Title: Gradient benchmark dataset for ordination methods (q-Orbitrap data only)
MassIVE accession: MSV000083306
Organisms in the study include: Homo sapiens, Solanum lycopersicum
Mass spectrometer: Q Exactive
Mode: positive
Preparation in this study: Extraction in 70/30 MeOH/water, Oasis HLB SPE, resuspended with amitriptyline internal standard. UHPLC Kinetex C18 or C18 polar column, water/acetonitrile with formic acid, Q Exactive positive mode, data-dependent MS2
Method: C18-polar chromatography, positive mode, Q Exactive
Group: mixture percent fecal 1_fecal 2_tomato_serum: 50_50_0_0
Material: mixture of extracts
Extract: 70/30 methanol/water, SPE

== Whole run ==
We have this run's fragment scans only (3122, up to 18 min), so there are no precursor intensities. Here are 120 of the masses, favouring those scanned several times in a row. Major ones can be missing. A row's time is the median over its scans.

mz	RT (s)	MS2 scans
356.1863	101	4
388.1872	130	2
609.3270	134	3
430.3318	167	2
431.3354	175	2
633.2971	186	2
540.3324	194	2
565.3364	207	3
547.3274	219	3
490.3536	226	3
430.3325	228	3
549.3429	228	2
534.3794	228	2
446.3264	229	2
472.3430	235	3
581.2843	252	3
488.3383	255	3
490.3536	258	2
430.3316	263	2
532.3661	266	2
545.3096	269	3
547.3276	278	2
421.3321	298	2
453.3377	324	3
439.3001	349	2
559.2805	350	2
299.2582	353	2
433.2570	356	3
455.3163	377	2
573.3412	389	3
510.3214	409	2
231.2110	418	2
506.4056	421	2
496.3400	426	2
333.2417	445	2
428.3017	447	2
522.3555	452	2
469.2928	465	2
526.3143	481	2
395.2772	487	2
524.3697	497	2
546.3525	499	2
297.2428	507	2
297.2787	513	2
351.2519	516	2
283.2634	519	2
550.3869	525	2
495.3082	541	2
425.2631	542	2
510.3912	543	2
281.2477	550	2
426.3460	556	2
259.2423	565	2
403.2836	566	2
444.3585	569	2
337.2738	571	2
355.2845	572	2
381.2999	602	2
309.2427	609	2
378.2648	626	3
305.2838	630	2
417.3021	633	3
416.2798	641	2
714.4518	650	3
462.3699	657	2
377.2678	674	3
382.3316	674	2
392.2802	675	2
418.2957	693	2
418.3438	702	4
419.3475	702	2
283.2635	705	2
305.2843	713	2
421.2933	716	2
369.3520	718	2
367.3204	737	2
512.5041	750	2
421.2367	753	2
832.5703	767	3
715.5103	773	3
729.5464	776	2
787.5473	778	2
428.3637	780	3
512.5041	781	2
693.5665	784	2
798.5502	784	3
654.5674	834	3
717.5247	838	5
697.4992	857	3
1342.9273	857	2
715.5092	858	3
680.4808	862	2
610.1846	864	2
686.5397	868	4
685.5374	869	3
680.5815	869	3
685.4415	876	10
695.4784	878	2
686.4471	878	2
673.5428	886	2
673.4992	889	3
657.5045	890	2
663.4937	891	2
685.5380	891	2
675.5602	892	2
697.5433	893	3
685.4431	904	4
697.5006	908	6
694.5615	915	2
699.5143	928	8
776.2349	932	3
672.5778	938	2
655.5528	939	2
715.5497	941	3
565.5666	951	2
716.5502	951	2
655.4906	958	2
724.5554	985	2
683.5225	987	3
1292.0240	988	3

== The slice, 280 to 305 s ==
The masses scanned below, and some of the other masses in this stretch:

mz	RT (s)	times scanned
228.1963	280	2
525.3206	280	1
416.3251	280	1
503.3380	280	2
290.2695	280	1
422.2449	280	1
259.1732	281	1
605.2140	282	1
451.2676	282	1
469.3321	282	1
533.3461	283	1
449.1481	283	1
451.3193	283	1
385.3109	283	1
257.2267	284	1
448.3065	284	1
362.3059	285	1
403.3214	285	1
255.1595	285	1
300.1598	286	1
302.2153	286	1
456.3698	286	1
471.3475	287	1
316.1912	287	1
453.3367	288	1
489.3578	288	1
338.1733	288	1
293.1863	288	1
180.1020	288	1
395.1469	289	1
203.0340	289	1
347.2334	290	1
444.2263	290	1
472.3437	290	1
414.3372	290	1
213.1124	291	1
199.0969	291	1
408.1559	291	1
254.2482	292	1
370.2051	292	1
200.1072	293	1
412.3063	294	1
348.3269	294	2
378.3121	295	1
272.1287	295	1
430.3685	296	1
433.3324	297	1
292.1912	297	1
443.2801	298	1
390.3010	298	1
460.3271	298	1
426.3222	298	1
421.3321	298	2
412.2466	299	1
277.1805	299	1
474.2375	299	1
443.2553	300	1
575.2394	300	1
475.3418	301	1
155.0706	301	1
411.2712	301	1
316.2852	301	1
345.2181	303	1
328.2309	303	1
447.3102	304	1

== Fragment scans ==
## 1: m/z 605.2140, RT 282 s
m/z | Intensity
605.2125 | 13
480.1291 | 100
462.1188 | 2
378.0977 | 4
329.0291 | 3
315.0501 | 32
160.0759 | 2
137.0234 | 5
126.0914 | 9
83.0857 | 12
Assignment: Ranked ion formulas (unconfirmed): C32H33N2O10+, score 0.37. Small ions: 126.0914 C7H12NO+, 83.0857 C6H11+.

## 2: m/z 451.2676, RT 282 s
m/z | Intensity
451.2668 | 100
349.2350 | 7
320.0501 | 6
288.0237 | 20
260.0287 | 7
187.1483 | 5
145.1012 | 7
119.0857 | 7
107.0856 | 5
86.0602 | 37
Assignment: Small ions: 145.1012 C11H13+, 119.0857 C9H11+, 107.0856 C8H11+, 86.0602 C4H8NO+.

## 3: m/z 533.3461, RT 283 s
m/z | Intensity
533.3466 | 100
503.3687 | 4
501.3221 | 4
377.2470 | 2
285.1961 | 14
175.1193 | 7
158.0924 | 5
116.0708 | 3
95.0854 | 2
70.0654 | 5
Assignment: Small ions: 158.0924 C6H12N3O2+, 116.0708 C5H10NO2+, 95.0854 C7H11+, 70.0654 C4H8N+. Commonly read as 70.0654 (proline immonium), though other structures fit.

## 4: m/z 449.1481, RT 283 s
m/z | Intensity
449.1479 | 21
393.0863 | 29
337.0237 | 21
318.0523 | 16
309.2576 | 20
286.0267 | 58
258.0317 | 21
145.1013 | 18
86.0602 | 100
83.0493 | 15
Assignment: Precursor loses C4H8 to 393.0863. Small ions: 145.1013 C11H13+, 86.0602 C4H8NO+, 83.0493 C5H7O+.

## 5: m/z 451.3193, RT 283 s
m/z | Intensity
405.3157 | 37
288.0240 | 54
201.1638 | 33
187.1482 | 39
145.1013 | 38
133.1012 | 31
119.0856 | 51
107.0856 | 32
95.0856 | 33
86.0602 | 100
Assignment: Small ions: 145.1013 C11H13+, 133.1012 C10H13+, 119.0856 C9H11+, 107.0856 C8H11+, 95.0856 C7H11+, 86.0602 C4H8NO+.

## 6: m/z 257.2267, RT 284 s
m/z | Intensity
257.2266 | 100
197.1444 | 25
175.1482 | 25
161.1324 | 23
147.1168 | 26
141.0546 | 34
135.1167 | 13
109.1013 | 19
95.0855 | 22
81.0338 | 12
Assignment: Tentative composition C19H29+. Estimated probability 0.80.
Peaks:
- 95.0855: C7H11+
- 109.1013: C8H13+
- 147.1168: C11H15+
- 161.1324: C12H17+ loss of C7H12
- 175.1482: C13H19+ loss of C6H10
- 257.2266: precursor

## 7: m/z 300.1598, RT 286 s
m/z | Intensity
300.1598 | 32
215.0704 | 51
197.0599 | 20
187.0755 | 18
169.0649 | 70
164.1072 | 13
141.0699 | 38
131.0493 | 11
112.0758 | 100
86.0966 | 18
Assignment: Tentatively O=C(C=CC=CC=Cc1ccc(O)c(O)c1)N1CCCCC1 (C18H21NO3, [M+H]+). Estimated probability 0.55.
Peaks:
- 86.0966: C5H12N+
- 112.0758: C6H10NO+
- 131.0493: C9H7O+
- 141.0699: C11H9+
- 164.1072: C10H14NO+
- 169.0649: C12H9O+
- 187.0755: C12H11O2+
- 197.0599: C13H9O2+
- 215.0704: C13H11O3+ loss of C5H11N
- 300.1598: precursor
Ranked candidates for C18H21NO3 [M+H]+:
- O=C(C=CC=CC=Cc1ccc(O)c(O)c1)N1CCCCC1 (55%)
- other (45%)

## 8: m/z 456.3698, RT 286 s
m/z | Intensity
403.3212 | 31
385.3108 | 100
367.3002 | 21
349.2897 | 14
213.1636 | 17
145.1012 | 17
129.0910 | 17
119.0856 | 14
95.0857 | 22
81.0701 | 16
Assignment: [M+NH4]+ of C26H46O5; a weak lead is CC(O)C(O)CCC(C)C1CCC2C3C(O)CC4CC(O)CCC4(C)C3CC(O)C12C or something close to it. Estimated probability 0.52. Class: Steroids and steroid derivatives.
Peaks:
- 81.0701: C6H9+
- 95.0857: C7H11+
- 119.0856: C9H11+
- 129.0910: C7H13O2+
- 145.1012: C11H13+
- 213.1636: C16H21+
- 367.3002: C26H39O+
- 385.3108: C26H41O2+
- 403.3212: C26H43O3+ loss of 2 H2O + NH3
Ranked candidates for C26H46O5 [M+NH4]+:
- CC(O)C(O)CCC(C)C1CCC2C3C(O)CC4CC(O)CCC4(C)C3CC(O)C12C (11%)
- CC(CCC(O)CCO)C1CCC2C3C(O)CC4CC(O)CCC4(C)C3CC(O)C12C (11%)
- other (78%)

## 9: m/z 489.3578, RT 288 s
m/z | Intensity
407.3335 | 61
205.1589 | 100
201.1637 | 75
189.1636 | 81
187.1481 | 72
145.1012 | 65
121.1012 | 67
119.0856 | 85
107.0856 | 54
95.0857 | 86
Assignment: Likely euscaphic acid, CC1CCC2(C(=O)O)CCC3(C)C(=CCC4C5(C)CC(O)C(O)C(C)(C)C5CCC43C)C2C1(C)O or a close isomer (C30H48O5, [M+H]+). Estimated probability 0.89. Class: Prenol lipids.
Peaks:
- 95.0857: C7H11+
- 107.0856: C8H11+
- 119.0856: C9H11+
- 145.1012: C11H13+
- 187.1481: C14H19+
- 189.1636: C14H21+
- 201.1637: C15H21+
- 205.1589: C14H21O+
Ranked candidates for C30H48O5 [M+H]+:
- euscaphic acid, CC1CCC2(C(=O)O)CCC3(C)C(=CCC4C5(C)CC(O)C(O)C(C)(C)C5CCC43C)C2C1(C)O (24%)
- arjunic acid, CC1(C)CCC2(C(=O)O)CCC3(C)C(=CCC4C5(C)CC(O)C(O)C(C)(C)C5CCC43C)C2C1O (7%)
- CC(C(=O)O)C1(O)CCC2C3=CCC4C5(C)CC(O)C(O)C(C)(C)C5CCC4(C)C3(C)CCC21C (4%)
- CC1(C)CCC2(C(=O)O)CCC3(C)C(=CCC4C5(C)CC(O)C(O)C(C)(C)C5CCC43C)C2(O)C1 (4%)
- other (61%)

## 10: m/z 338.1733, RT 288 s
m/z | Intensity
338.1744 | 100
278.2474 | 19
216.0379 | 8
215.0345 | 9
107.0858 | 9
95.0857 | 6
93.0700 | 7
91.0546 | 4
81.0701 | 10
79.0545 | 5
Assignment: The ion is C19H25NNaO3+. Estimated probability 0.95. Class: Benzodioxoles. This ion alone may not settle the call.
Peaks:
- 79.0545: C6H7+
- 81.0701: C6H9+
- 91.0546: C7H7+
- 93.0700: C7H9+
- 95.0857: C7H11+
- 107.0858: C8H11+
- 338.1744: precursor

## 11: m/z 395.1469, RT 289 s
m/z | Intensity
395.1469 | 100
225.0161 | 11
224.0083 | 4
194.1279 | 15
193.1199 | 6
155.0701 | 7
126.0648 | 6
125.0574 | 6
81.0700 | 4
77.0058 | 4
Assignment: Ranked ion formulas (unconfirmed): C21H24NaO6+, score 0.37. Small ions: 155.0701 C8H11O3+, 81.0700 C6H9+.

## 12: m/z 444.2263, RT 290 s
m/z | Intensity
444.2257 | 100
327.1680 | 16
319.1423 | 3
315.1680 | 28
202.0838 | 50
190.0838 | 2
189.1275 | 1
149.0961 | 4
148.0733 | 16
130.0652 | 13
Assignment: Tentative composition C25H31N3NaO3+. Estimated probability 0.89. Class: Indoles and derivatives.
Peaks:
- 130.0652: C9H8N+
- 148.0733: C7H11NNaO+
- 149.0961: C10H13O+
- 202.0838: C10H13NNaO2+
- 315.1680: C16H24N2NaO3+
- 319.1423: C18H20N2NaO2+
- 327.1680: C17H24N2NaO3+
- 444.2257: precursor

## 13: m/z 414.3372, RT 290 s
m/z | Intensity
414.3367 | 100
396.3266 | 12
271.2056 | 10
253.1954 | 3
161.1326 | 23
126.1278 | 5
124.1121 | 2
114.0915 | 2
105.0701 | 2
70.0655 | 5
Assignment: C27H44NO2+; most likely C27H43NO2 as [M+H]+. No structure assigned. Estimated probability 0.98. Class: Steroids and steroid derivatives.
Peaks:
- 70.0655: C4H8N+
- 105.0701: C8H9+
- 114.0915: C6H12NO+
- 124.1121: C8H14N+
- 126.1278: C8H16N+
- 161.1326: C12H17+
- 253.1954: C19H25+
- 271.2056: C19H27O+
- 396.3266: C27H42NO+ loss of H2O
- 414.3367: precursor

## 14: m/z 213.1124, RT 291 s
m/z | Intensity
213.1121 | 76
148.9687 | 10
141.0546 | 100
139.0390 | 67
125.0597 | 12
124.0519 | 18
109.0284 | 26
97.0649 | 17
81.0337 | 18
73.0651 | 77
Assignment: C11H17O4+; most likely C11H16O4 as [M+H]+. No structure assigned. Estimated probability 0.83.
Peaks:
- 73.0651: C4H9O+
- 81.0337: C5H5O+
- 97.0649: C6H9O+
- 109.0284: C6H5O2+
- 124.0519: C7H8O2+•
- 125.0597: C7H9O2+ loss of C4H8O2
- 139.0390: C7H7O3+ loss of C4H10O
- 141.0546: C7H9O3+ loss of C4H8O
- 213.1121: precursor

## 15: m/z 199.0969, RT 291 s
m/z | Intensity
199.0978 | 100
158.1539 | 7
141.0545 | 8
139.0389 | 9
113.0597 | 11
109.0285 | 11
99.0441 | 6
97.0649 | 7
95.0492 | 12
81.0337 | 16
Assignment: C10H15O4+; most likely C10H14O4 as [M+H]+. No structure assigned. Estimated probability 0.73.
Peaks:
- 81.0337: C5H5O+
- 95.0492: C6H7O+
- 97.0649: C6H9O+
- 99.0441: C5H7O2+
- 109.0285: C6H5O2+ loss of C4H10O2
- 113.0597: C6H9O2+ loss of C4H6O2
- 139.0389: C7H7O3+ loss of C3H8O
- 141.0545: C7H9O3+ loss of C3H6O
- 199.0978: precursor
Ranked candidates for C10H14O4 [M+H]+:
- 2-[5-(methoxymethyl)furan-2-yl]-1,3-dioxane, COCc1ccc(C2OCCCO2)o1 (18%)
- other (82%)

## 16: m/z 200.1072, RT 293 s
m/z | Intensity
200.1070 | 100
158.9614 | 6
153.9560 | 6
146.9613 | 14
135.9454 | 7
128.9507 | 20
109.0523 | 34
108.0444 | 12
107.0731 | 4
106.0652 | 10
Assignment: C13H14NO+; most likely C13H13NO as [M+H]+. No structure assigned. Estimated probability 0.85. Class: Benzene and substituted derivatives.
Peaks:
- 106.0652: C7H8N+ loss of C6H6O
- 107.0731: C7H9N+•
- 108.0444: C6H6NO+ loss of C7H8
- 109.0523: C6H7NO+•
- 200.1070: precursor

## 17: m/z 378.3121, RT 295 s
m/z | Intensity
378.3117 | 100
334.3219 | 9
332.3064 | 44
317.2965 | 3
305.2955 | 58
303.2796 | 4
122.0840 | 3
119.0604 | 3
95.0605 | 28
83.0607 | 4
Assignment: C22H40N3O2+; most likely C22H39N3O2 as [M+H]+. No structure assigned. Estimated probability 0.89. Class: Carboxylic acids and derivatives. A better scan would help confirm this.
Peaks:
- 83.0607: C4H7N2+
- 95.0605: C5H7N2+
- 119.0604: C7H7N2+
- 303.2796: C20H35N2+ loss of C2H5NO2
- 305.2955: C20H37N2+ loss of C2H3NO2
- 332.3064: C21H38N3+ loss of CH2O2
- 334.3219: C21H40N3+ loss of CO2
- 378.3117: precursor
Ranked candidates for C22H39N3O2 [M+H]+:
- CCCCCCCCCCCCCCCC1NC(C(=O)O)Cc2[nH]cnc21 (in silico) (16%)
- other (84%)

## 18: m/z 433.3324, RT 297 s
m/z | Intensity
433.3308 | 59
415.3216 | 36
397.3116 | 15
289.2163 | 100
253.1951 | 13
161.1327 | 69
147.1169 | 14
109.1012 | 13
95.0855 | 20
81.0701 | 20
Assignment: C27H45O4+; most likely C27H44O4 as [M+H]+. No structure assigned. Estimated probability 0.96. Class: Prenol lipids.
Peaks:
- 81.0701: C6H9+
- 95.0855: C7H11+
- 109.1012: C8H13+
- 147.1169: C11H15+
- 161.1327: C12H17+
- 289.2163: C19H29O2+
- 397.3116: C27H41O2+ loss of 2 H2O
- 415.3216: C27H43O3+ loss of H2O
- 433.3308: precursor
Ranked candidates for C27H44O4 [M+H]+:
- Gitogenin, CC1CCC2(OC1)OC1CC3C4CCC5CC(O)C(O)CC5(C)C4CCC3(C)C1C2C (19%)
- CC1CCC2(OC1)OC1CC3C4CCC5C(O)C(O)CCC5(C)C4CCC3(C)C1C2C (11%)
- Chlorogenin, CC1CCC2(OC1)OC1CC3C4CC(O)C5CC(O)CCC5(C)C4CCC3(C)C1C2C (7%)
- 5beta-spirostan-1beta,3alpha-diol, CC1CCC2(OC1)OC1CC3C4CCC5CC(O)CC(O)C5(C)C4CCC3(C)C1C2C (6%)
- CC1CCC2(OC1)OC1CC3C4CC(O)C5CCC(O)CC5(C)C4CCC3(C)C1C2C (5%)
- other (52%)

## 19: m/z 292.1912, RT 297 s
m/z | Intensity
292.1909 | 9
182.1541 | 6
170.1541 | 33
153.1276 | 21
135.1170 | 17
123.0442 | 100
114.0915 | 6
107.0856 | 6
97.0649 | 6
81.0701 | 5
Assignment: [M+H]+ of C17H25NO3; a weak lead is N-[(3,4-dihydroxyphenyl)methyl]-8-methylnon-6-enamide, CC(C)C=CCCCCC(=O)NCc1ccc(O)c(O)c1 or something close to it. Estimated probability 0.52.
Peaks:
- 81.0701: C6H9+
- 97.0649: C6H9O+
- 107.0856: C8H11+
- 114.0915: C6H12NO+
- 123.0442: C7H7O2+
- 153.1276: C10H17O+
- 170.1541: C10H20NO+
- 182.1541: C11H20NO+
- 292.1909: precursor
Ranked candidates for C17H25NO3 [M+H]+:
- N-[(3,4-dihydroxyphenyl)methyl]-8-methylnon-6-enamide, CC(C)C=CCCCCC(=O)NCc1ccc(O)c(O)c1 (37%)
- other (63%)

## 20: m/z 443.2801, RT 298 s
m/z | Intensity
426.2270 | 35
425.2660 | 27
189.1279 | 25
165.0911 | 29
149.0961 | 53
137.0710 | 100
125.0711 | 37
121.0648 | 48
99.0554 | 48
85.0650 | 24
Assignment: The ion is C27H39O5+. A better scan would help confirm this. Estimated probability 0.94.
Peaks:
- 85.0650: C5H9O+
- 121.0648: C8H9O+
- 149.0961: C10H13O+
- 165.0911: C10H13O2+
- 189.1279: C13H17O+

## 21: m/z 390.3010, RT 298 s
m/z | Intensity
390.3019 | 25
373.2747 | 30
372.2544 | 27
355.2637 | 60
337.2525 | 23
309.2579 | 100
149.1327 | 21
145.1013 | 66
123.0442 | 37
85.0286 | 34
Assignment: The ion is C24H40NO3+. Estimated probability 0.98. Class: Steroids and steroid derivatives.
Peaks:
- 85.0286: C4H5O2+
- 123.0442: C7H7O2+
- 145.1013: C11H13+
- 149.1327: C11H17+
- 309.2579: C23H33+
- 337.2525: C24H33O+ loss of 2 H2O + NH3
- 355.2637: C24H35O2+ loss of H2O + NH3
- 373.2747: C24H37O3+ loss of NH3
- 390.3019: precursor
Ranked candidates:
- CC(CCC(=O)O)C1CCC2C3=CCC4CCCCC4(C)C3CC(=O)C21C as [M+NH4]+ (in silico) (7%)
- CC(CCC(=O)O)C1CCC2C3CCC4CC(N)CCC4(C)C3CC(=O)C12C as [M+H]+ (in silico) (3%)
- other (90%)

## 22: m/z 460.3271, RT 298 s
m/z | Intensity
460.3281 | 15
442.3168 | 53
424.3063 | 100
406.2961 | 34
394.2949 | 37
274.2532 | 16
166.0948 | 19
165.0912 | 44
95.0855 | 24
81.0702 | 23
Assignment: The ion is C24H46NO7+. Estimated probability 0.94.
Peaks:
- 81.0702: C6H9+
- 95.0855: C7H11+
- 165.0912: C10H13O2+
- 394.2949: C23H40NO4+
- 406.2961: C24H40NO4+ loss of 3 H2O
- 424.3063: C24H42NO5+ loss of 2 H2O
- 442.3168: C24H44NO6+ loss of H2O
- 460.3281: precursor

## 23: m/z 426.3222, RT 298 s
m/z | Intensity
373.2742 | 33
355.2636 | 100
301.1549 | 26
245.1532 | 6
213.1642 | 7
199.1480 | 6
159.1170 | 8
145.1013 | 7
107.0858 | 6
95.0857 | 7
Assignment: Likely Muricholic acid, CC(CCC(=O)O)C1CCC2C3C(O)C(O)C4CC(O)CCC4(C)C3CCC12C (C24H40O5, [M+NH4]+). Estimated probability 0.70. Class: Steroids and steroid derivatives.
Peaks:
- 95.0857: C7H11+
- 107.0858: C8H11+
- 145.1013: C11H13+
- 159.1170: C12H15+
- 199.1480: C15H19+
- 213.1642: C16H21+
- 355.2636: C24H35O2+
- 373.2742: C24H37O3+ loss of 2 H2O + NH3
Ranked candidates for C24H40O5 [M+NH4]+:
- Muricholic acid, CC(CCC(=O)O)C1CCC2C3C(O)C(O)C4CC(O)CCC4(C)C3CCC12C (70%)
- CC(CCC(=O)O)C1CCC2C3C(O)CC4CC(O)CCC4(C)C3C(O)CC12C (5%)
- other (25%)

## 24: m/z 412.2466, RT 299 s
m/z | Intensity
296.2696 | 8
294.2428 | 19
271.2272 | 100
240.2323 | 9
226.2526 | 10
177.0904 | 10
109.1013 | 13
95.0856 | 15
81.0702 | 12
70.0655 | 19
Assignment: Lipid: LPE 13:0 (C18H38NO7P, [M+H]+).
Peaks:
- 70.0655: C4H8N+
- 81.0702: C6H9+
- 95.0856: C7H11+
- 109.1013: C8H13+
- 177.0904: C11H13O2+
- 226.2526: C15H32N+
- 240.2323: C15H30NO+
- 271.2272: C16H31O3+

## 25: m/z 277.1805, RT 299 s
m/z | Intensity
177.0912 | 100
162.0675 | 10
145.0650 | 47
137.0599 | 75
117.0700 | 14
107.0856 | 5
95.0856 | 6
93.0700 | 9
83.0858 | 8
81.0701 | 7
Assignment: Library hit: 6-Gingerol; C17H26O4; [M+H-H2O]+; CCCCCC(O)CC(=O)CCc1ccc(O)c(OC)c1. Belongs to Benzenoids / Phenols.
Peaks:
- 83.0858: C6H11+
- 117.0700: C9H9+
- 137.0599: C8H9O2+
- 145.0650: C10H9O+
- 162.0675: C10H10O2+•
- 177.0912: C11H13O2+

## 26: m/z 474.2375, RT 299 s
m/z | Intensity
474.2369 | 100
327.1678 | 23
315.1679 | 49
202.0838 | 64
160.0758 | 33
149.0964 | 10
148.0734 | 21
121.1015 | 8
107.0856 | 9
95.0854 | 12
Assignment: Small ions: 149.0964 C10H13O+, 107.0856 C8H11+, 95.0854 C7H11+.

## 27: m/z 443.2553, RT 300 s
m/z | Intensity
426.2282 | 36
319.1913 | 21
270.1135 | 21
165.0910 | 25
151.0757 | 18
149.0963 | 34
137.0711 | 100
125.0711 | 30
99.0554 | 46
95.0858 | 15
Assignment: Tentative composition C25H35N2O5+. Estimated probability 0.89.
Peaks:
- 95.0858: C7H11+
- 99.0554: C4H7N2O+
- 125.0711: C6H9N2O+
- 137.0711: C7H9N2O+
- 149.0963: C10H13O+
- 151.0757: C9H11O2+
- 165.0910: C10H13O2+
- 270.1135: C16H16NO3+
- 319.1913: C19H27O4+
- 426.2282: C25H32NO5+ loss of NH3

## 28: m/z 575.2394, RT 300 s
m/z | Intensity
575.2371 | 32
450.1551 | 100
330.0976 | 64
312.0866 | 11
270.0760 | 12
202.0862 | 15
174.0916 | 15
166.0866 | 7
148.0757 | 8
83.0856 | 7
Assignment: Ranked ion formulas (unconfirmed): C32H35N2O8+, score 0.37. Small ions: 166.0866 C9H12NO2+, 83.0856 C6H11+.

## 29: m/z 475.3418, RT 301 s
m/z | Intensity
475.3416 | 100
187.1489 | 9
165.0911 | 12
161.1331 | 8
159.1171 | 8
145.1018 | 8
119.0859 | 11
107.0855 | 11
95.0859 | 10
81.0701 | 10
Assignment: The ion is C29H47O5+. Estimated probability 0.95.
Peaks:
- 81.0701: C6H9+
- 95.0859: C7H11+
- 107.0855: C8H11+
- 119.0859: C9H11+
- 145.1018: C11H13+
- 159.1171: C12H15+
- 161.1331: C12H17+
- 165.0911: C10H13O2+
- 187.1489: C14H19+
- 475.3416: precursor

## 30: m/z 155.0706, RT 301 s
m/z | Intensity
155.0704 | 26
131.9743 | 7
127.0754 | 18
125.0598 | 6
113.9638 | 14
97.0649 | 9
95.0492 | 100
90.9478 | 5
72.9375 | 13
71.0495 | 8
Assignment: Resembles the [M+H]+ spectrum of 3,4-Dimethoxy-5-hydroxybenzaldehyde (COc1cc(C=O)cc(O)c1OC, m/z 183.0652); the precursor differs by -CO. Formula C8H10O3, [M+H]+. The formula is firmer than the structure.
Peaks:
- 95.0492: C6H7O+ loss of C2H4O2
- 127.0754: C7H11O2+ loss of CO
- 155.0704: precursor

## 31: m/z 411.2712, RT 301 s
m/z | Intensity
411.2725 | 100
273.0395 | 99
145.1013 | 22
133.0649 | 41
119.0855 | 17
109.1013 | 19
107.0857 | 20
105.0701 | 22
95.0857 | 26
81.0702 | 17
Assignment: Small ions: 145.1013 C11H13+, 119.0855 C9H11+, 109.1013 C8H13+, 107.0857 C8H11+, 105.0701 C8H9+, 95.0857 C7H11+, 81.0702 C6H9+.

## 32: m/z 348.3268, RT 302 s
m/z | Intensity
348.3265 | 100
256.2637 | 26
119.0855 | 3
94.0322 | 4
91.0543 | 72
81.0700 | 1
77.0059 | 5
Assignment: The ion is C23H42NO+. Estimated probability 1.00. Class: Benzene and substituted derivatives.
Peaks:
- 91.0543: C7H7+
- 119.0855: C9H11+
- 256.2637: C16H34NO+ loss of C7H8
- 348.3265: precursor

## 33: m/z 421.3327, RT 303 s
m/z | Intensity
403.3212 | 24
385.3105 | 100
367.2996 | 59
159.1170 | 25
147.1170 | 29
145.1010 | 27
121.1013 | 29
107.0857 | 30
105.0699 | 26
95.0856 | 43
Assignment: The ion is C26H45O4+. Estimated probability 1.00. Class: Steroids and steroid derivatives.
Peaks:
- 95.0856: C7H11+
- 105.0699: C8H9+
- 107.0857: C8H11+
- 145.1010: C11H13+
- 147.1170: C11H15+
- 159.1170: C12H15+
- 367.2996: C26H39O+ loss of 3 H2O
- 385.3105: C26H41O2+ loss of 2 H2O
- 403.3212: C26H43O3+ loss of H2O

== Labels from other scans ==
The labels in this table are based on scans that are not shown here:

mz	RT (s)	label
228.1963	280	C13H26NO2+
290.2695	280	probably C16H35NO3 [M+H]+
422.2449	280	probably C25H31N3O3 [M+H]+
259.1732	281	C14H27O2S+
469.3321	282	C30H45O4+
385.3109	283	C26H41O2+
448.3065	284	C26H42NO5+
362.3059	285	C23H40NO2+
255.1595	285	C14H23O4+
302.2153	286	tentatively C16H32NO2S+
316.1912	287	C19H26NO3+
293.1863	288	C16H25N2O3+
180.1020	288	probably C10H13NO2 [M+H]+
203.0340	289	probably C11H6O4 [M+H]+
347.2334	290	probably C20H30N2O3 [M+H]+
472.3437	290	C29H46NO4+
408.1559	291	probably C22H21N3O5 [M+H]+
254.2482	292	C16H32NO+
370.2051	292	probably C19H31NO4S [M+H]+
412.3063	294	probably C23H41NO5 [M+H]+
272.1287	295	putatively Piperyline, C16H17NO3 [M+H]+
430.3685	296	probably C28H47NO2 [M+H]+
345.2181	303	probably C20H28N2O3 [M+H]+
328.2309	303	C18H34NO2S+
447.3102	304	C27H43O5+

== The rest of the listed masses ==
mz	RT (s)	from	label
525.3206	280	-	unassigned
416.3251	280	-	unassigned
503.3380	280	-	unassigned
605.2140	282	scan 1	unassigned
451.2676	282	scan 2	unassigned
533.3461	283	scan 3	unassigned
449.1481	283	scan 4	unassigned
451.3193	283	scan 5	unassigned
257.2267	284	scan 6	tentatively C19H29+
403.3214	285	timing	probably [M+H-2H2O]+ of the molecule that gives 456.3698 (C26H46O5)
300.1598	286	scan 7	tentatively O=C(C=CC=CC=Cc1ccc(O)c(O)c1)N1CCCCC1, C18H21NO3 [M+H]+
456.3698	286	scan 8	tentatively CC(O)C(O)CCC(C)C1CCC2C3C(O)CC4CC(O)CCC4(C)C3CC(O)C12C or an isomer, C26H46O5 [M+NH4]+
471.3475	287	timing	probably [M+H-H2O]+ of the molecule that gives 489.3578 (likely euscaphic acid or an isomer)
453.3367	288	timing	probably [M+H-2H2O]+ of the molecule that gives 489.3578 (likely euscaphic acid or an isomer)
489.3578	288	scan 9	likely euscaphic acid or an isomer, C30H48O5 [M+H]+
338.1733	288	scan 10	probably C19H25NNaO3+
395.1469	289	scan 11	unassigned
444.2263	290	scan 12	tentatively C25H31N3NaO3+
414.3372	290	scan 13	probably C27H43NO2 [M+H]+
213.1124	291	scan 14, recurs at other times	probably C11H16O4 [M+H]+ (perhaps background, or a peak's tail)
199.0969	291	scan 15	probably C10H14O4 [M+H]+
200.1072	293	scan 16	probably C13H13NO [M+H]+
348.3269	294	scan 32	C23H42NO+
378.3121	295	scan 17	probably C22H39N3O2 [M+H]+
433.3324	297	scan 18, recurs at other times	probably C27H44O4 [M+H]+ (perhaps background, or a peak's tail)
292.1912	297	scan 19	tentatively N-[(3,4-dihydroxyphenyl)methyl]-8-methylnon-6-enamide or an isomer, C17H25NO3 [M+H]+
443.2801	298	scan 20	probably C27H39O5+
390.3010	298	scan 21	C24H40NO3+
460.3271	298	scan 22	C24H46NO7+
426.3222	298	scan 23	likely Muricholic acid, C24H40O5 [M+NH4]+
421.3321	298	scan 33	C26H45O4+
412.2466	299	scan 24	LPE 13:0, C18H38NO7P [M+H]+
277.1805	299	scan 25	putatively 6-Gingerol, C17H26O4 [M+H-H2O]+
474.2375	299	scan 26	unassigned
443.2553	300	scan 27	tentatively C25H35N2O5+
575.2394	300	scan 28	unassigned
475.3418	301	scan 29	C29H47O5+
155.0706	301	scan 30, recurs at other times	probably C8H10O3 [M+H]+ (perhaps background, or a peak's tail)
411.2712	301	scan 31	unassigned
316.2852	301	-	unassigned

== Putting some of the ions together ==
- At 286 s, 2 masses probably come from one molecule, tentatively CC(O)C(O)CCC(C)C1CCC2C3C(O)CC4CC(O)CCC4(C)C3CC(O)C12C or an isomer (C26H46O5): 456.3698 [M+NH4]+ and 403.3214 [M+H-2H2O]+.
- At 288 s, 3 masses probably come from one molecule, likely euscaphic acid or an isomer (C30H48O5): 489.3578 [M+H]+, 471.3475 [M+H-H2O]+ and 453.3367 [M+H-2H2O]+.